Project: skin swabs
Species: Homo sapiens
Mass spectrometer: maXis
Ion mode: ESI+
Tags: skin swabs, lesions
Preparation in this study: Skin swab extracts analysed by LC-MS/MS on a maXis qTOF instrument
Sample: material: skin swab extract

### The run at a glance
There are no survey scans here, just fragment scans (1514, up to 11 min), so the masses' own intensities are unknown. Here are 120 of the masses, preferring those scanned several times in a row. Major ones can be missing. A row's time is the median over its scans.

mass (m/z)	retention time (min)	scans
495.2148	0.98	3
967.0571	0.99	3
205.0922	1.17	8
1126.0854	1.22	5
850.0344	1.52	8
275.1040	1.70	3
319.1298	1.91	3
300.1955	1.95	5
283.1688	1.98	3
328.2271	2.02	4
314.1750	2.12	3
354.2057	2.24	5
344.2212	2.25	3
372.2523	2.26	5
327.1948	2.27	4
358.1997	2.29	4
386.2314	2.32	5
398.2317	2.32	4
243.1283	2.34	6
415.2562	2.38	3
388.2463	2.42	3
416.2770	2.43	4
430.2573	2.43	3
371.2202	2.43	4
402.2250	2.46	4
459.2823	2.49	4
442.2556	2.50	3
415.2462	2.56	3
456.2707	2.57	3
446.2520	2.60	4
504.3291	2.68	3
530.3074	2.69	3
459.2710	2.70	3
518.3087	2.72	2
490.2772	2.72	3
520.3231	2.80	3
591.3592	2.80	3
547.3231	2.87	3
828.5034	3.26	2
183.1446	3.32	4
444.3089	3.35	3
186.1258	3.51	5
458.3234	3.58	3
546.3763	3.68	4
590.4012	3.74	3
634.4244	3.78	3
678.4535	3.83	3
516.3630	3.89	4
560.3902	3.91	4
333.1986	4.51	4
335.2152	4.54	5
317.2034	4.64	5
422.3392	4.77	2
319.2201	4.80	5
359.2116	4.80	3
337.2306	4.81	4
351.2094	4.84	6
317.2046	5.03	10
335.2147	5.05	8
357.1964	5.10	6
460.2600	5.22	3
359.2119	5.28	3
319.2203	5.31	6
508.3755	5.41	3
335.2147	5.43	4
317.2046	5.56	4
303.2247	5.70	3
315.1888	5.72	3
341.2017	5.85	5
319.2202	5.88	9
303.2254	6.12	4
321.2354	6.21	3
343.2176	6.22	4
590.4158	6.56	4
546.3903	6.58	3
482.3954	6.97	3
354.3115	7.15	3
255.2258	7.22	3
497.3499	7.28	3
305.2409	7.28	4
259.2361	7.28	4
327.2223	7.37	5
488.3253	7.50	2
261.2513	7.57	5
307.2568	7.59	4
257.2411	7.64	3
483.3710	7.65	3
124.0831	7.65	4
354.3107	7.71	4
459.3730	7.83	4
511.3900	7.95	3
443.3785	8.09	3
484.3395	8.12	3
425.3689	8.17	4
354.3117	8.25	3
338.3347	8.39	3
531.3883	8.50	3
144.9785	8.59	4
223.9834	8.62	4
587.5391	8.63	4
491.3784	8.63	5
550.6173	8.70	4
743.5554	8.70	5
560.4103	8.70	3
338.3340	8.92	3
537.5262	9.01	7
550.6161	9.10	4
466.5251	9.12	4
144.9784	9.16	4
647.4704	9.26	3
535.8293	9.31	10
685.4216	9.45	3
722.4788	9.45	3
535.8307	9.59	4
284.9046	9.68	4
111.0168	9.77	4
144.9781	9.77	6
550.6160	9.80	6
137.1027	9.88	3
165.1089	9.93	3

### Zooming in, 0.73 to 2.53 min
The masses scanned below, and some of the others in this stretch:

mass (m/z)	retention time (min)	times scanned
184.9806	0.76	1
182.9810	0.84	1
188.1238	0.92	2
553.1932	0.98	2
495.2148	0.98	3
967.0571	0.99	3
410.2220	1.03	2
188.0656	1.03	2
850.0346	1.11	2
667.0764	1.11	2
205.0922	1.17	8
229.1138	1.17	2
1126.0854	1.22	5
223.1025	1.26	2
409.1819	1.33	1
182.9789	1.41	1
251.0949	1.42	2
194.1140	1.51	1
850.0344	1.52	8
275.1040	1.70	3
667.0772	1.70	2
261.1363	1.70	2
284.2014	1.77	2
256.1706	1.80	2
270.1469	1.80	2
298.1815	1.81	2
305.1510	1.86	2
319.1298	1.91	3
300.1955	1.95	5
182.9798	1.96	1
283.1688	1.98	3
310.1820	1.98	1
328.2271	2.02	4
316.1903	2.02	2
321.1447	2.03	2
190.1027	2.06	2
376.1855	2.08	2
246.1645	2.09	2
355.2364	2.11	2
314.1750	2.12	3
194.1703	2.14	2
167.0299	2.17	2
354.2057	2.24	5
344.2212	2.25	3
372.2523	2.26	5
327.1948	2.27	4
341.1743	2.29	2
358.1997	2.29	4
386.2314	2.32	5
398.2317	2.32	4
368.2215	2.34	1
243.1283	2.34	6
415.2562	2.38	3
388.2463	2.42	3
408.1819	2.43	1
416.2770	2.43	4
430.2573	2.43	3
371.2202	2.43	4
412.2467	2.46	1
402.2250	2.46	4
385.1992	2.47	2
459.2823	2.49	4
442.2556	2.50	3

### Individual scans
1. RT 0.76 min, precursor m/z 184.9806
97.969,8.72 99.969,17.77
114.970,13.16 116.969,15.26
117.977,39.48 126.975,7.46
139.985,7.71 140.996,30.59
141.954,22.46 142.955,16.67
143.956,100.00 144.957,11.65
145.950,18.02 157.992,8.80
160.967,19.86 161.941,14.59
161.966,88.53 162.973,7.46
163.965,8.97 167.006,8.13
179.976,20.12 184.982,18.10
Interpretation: Reads as inorganic or metal-containing ion.

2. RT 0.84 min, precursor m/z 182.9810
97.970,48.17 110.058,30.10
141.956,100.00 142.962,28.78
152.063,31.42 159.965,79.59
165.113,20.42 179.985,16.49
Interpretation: Reads as inorganic or metal-containing ion. This scan alone may not settle the call.

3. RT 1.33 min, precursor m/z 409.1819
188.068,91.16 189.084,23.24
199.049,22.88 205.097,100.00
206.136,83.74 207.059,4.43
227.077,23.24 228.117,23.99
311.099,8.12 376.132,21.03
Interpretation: Ion formula probably C22H25N4O4+.
Fragment ions:
  311.099 C17H15N2O4+ (C5H10N2 lost)
  227.077 C8H11N4O4+
  205.097 C11H13N2O2+
  199.049 C11H7N2O2+
  188.068 C6H10N3O4+

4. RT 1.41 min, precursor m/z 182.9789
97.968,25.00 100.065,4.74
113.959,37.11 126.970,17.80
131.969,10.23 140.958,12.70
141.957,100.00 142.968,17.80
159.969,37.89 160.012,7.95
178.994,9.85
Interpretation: Reads as inorganic or metal-containing ion.

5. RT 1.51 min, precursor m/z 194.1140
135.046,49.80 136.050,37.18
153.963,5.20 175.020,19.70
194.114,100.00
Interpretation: Ion formula probably C9H17NNaO2+. This ion alone may not settle the call.

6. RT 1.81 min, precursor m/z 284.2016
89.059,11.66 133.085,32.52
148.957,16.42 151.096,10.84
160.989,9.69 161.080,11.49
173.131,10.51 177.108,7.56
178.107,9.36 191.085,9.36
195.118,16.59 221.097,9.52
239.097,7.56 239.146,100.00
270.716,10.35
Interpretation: Losses from the precursor: C2H7N to 239.146. Formula: undetermined. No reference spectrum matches.

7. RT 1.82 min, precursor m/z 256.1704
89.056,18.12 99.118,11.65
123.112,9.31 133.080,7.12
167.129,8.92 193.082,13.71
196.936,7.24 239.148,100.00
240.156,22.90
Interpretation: Fragments with one fitting formula: 99.118 C7H15+. Ranked ion formulas (unconfirmed): C14H26NOS+ 0.26. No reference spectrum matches.

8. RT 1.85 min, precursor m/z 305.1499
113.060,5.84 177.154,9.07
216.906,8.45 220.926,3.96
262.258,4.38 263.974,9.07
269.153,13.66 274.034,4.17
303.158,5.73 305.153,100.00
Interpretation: Ion formula probably C19H22NaO2+. This ion alone may not settle the call.

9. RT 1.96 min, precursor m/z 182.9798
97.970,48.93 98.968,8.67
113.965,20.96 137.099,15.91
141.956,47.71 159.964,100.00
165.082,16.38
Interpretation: Reads as inorganic or metal-containing ion.

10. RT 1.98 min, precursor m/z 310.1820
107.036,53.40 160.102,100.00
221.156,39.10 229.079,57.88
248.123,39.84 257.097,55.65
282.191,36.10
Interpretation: Ion formula probably C13H28NO7+. This scan alone may not settle the call.

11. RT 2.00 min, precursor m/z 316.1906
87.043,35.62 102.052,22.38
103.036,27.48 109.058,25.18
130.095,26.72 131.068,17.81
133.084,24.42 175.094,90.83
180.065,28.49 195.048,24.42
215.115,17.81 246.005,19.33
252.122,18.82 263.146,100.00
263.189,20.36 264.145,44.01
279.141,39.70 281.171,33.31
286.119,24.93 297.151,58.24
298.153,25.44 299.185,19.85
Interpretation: Ion formula probably C19H26NO3+. This scan alone may not settle the call. Some main peaks are unassigned, so the spectrum may be mixed.

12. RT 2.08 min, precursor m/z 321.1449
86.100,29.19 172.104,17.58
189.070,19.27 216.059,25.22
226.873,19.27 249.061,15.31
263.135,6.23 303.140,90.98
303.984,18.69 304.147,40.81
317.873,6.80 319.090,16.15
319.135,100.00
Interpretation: Ranked ion formulas (unconfirmed): C21H21O3+ 0.12. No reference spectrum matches.

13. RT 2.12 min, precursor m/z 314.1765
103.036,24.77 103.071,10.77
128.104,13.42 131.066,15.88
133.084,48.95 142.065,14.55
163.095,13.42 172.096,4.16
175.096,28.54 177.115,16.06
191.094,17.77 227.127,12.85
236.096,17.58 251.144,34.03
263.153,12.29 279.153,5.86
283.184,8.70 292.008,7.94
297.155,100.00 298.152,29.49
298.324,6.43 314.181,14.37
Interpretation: Ion formula C19H24NO3+; adduct and structure open. This scan alone may not settle the call. Some main peaks are unassigned, so the spectrum may be mixed.

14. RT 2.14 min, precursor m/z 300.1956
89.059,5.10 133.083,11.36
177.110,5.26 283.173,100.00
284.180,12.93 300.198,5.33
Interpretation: Ion formula probably C19H26NO2+.

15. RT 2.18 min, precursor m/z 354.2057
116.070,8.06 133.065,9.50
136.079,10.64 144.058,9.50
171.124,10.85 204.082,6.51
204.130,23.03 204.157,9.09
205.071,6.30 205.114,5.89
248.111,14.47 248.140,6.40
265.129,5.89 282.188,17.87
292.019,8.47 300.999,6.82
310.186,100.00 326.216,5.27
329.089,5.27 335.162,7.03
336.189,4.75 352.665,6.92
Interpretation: Ion formula probably C22H28NO3+. Some main peaks are unassigned, so the spectrum may be mixed.

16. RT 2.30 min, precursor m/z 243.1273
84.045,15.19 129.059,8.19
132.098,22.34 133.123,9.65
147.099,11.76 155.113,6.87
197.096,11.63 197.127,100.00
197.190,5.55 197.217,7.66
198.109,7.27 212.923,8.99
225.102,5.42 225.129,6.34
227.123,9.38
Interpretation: Fragments with one fitting formula: 133.123 C7H17O2+, 84.045 C4H6NO+. Formula: undetermined. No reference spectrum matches.

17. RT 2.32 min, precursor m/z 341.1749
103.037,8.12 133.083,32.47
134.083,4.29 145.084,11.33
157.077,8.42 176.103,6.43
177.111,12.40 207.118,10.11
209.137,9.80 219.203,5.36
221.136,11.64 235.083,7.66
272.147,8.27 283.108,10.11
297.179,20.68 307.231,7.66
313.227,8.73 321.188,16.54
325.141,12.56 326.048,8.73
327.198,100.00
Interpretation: Ion formula probably C21H25O4+. This ion alone may not settle the call. Some main peaks are unassigned, so the spectrum may be mixed.

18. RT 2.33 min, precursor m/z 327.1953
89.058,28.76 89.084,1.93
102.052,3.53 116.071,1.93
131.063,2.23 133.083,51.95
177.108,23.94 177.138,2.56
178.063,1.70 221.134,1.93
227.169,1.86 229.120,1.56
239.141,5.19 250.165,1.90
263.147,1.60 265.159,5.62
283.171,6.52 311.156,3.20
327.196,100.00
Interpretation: Ion formula probably C18H31O3S+. This scan alone may not settle the call.

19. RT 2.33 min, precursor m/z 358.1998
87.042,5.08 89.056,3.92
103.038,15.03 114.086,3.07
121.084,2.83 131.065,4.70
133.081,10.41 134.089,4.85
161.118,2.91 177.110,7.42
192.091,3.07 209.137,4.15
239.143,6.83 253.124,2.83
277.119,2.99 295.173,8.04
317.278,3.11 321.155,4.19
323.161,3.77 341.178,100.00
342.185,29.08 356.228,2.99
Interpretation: Ion formula probably C21H28NO4+. This scan alone may not settle the call.
Fragment ions:
  341.178 C21H25O4+ (NH3 lost)
  239.143 C17H19O+
  103.038 C4H7O3+
  87.042 C4H7O2+

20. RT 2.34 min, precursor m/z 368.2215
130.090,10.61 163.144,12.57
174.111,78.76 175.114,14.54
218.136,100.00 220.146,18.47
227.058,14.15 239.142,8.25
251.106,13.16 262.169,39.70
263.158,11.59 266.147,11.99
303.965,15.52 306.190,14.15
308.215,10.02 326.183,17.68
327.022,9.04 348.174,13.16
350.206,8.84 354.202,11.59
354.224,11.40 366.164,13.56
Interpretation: Ion formula probably C20H34NO3S+. This ion alone may not settle the call. Some main peaks are unassigned, so the spectrum may be mixed.

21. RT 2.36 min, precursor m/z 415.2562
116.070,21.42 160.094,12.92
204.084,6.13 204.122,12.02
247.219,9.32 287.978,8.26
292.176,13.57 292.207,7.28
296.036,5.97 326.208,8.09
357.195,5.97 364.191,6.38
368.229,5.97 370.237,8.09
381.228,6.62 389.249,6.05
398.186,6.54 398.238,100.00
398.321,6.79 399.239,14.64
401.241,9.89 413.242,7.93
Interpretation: Ion formula probably C18H39O10+. This scan alone may not settle the call. Some main peaks are unassigned, so the spectrum may be mixed.

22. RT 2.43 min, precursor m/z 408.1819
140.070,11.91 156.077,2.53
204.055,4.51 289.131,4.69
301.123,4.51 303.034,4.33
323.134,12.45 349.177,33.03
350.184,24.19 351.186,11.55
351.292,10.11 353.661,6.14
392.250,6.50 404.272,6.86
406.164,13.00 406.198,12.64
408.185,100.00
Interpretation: Ranked ion formulas (unconfirmed): C24H26NO5+ 0.34. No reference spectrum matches.

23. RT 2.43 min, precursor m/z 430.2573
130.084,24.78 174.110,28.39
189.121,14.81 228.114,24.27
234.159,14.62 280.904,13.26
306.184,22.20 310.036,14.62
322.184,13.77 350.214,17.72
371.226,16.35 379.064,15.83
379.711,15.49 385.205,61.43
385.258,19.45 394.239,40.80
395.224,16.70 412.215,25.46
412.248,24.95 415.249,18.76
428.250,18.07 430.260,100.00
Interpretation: Losses from the precursor: H2O to 412.248, 2 H2O to 394.239. Formula: undetermined. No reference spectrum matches.

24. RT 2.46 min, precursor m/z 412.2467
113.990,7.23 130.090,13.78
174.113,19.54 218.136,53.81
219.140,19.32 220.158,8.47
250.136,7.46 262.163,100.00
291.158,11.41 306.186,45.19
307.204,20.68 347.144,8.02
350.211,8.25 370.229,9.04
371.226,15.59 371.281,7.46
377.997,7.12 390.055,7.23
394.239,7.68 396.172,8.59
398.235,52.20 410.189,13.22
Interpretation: Ion formula probably C25H34NO4+.
Fragment ions:
  398.235 C24H32NO4+ (CH2 lost)
  394.239 C25H32NO3+ (H2O lost)
  350.211 C23H28NO2+ (C2H6O2 lost)
  307.204 C22H27O+
  306.186 C21H24NO+
  291.158 C17H23O4+
  218.136 C10H20NO4+
  174.113 C8H16NO3+

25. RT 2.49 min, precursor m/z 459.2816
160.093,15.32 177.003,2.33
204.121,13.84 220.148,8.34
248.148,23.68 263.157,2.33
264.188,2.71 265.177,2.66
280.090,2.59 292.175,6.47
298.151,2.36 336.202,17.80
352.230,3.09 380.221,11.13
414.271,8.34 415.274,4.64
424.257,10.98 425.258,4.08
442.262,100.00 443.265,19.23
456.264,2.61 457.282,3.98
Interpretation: Ion formula probably C20H43O11+. This scan alone may not settle the call.

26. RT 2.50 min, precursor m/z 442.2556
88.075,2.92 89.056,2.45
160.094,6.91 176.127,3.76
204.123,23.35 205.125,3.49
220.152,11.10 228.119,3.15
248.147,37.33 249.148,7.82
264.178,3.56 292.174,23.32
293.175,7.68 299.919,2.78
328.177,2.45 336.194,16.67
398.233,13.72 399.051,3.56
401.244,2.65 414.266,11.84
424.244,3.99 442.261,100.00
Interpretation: Losses from the precursor: H2O to 424.244. Fragments with one fitting formula: 88.075 C4H10NO+. Formula: undetermined. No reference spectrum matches.

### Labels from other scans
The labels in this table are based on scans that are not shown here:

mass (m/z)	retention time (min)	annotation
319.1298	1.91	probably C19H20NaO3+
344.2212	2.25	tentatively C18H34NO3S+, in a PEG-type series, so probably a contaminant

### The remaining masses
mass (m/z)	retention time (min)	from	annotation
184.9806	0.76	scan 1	probably an inorganic or metal-containing ion
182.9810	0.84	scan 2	probably an inorganic or metal-containing ion
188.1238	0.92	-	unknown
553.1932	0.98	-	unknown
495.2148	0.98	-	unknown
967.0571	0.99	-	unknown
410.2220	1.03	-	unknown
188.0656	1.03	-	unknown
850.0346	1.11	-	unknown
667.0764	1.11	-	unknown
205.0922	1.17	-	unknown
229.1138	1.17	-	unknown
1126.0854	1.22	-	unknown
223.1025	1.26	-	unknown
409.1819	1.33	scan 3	tentatively C22H25N4O4+
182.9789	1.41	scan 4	probably an inorganic or metal-containing ion
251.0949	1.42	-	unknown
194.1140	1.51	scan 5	tentatively C9H17NNaO2+
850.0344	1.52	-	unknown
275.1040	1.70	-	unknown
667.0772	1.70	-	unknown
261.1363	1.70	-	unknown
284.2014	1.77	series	likely an ethoxylated polymer, in a series 44.026 Da apart in neutral mass
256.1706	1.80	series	likely an ethoxylated polymer, in a series 44.026 Da apart in neutral mass
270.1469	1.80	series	likely an ethoxylated polymer, in a series 44.026 Da apart in neutral mass
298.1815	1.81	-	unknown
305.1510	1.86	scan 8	tentatively C19H22NaO2+
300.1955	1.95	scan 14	tentatively C19H26NO2+, in a PEG-type series, so probably a contaminant
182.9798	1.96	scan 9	probably an inorganic or metal-containing ion
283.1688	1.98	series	likely an ethoxylated polymer, in a series 44.026 Da apart in neutral mass
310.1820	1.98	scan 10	tentatively C13H28NO7+, in a PEG-type series, so probably a contaminant
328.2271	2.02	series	likely an ethoxylated polymer, in a series 44.026 Da apart in neutral mass
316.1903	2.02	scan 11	tentatively C19H26NO3+ (the spectrum may be mixed)
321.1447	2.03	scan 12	unknown
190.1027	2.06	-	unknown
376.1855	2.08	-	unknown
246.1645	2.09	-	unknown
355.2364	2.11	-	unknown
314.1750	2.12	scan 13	probably C19H24NO3+ (the spectrum may be mixed), in a PEG-type series, so probably a contaminant
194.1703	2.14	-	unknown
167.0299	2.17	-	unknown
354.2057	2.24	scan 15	tentatively C22H28NO3+ (the spectrum may be mixed), in a PEG-type series, so probably a contaminant
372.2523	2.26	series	likely an ethoxylated polymer, in a series 44.026 Da apart in neutral mass
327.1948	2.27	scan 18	tentatively C18H31O3S+, in a PEG-type series, so probably a contaminant
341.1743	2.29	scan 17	tentatively C21H25O4+ (the spectrum may be mixed)
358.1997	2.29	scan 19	tentatively C21H28NO4+, in a PEG-type series, so probably a contaminant
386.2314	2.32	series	likely an ethoxylated polymer, in a series 44.026 Da apart in neutral mass
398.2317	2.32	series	likely an ethoxylated polymer, in a series 44.026 Da apart in neutral mass
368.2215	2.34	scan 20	tentatively C20H34NO3S+ (the spectrum may be mixed), in a PEG-type series, so probably a contaminant
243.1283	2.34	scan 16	unknown
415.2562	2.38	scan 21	tentatively C18H39O10+ (the spectrum may be mixed), in a PEG-type series, so probably a contaminant
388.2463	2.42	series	likely an ethoxylated polymer, in a series 44.026 Da apart in neutral mass
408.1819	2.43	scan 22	unknown
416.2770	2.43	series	likely an ethoxylated polymer, in a series 44.026 Da apart in neutral mass
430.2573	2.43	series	likely an ethoxylated polymer, in a series 44.026 Da apart in neutral mass
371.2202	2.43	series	likely an ethoxylated polymer, in a series 44.026 Da apart in neutral mass
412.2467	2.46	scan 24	tentatively C25H34NO4+, in a PEG-type series, so probably a contaminant
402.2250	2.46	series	likely an ethoxylated polymer, in a series 44.026 Da apart in neutral mass
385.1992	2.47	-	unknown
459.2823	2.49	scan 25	tentatively C20H43O11+, in a PEG-type series, so probably a contaminant
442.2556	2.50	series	likely an ethoxylated polymer, in a series 44.026 Da apart in neutral mass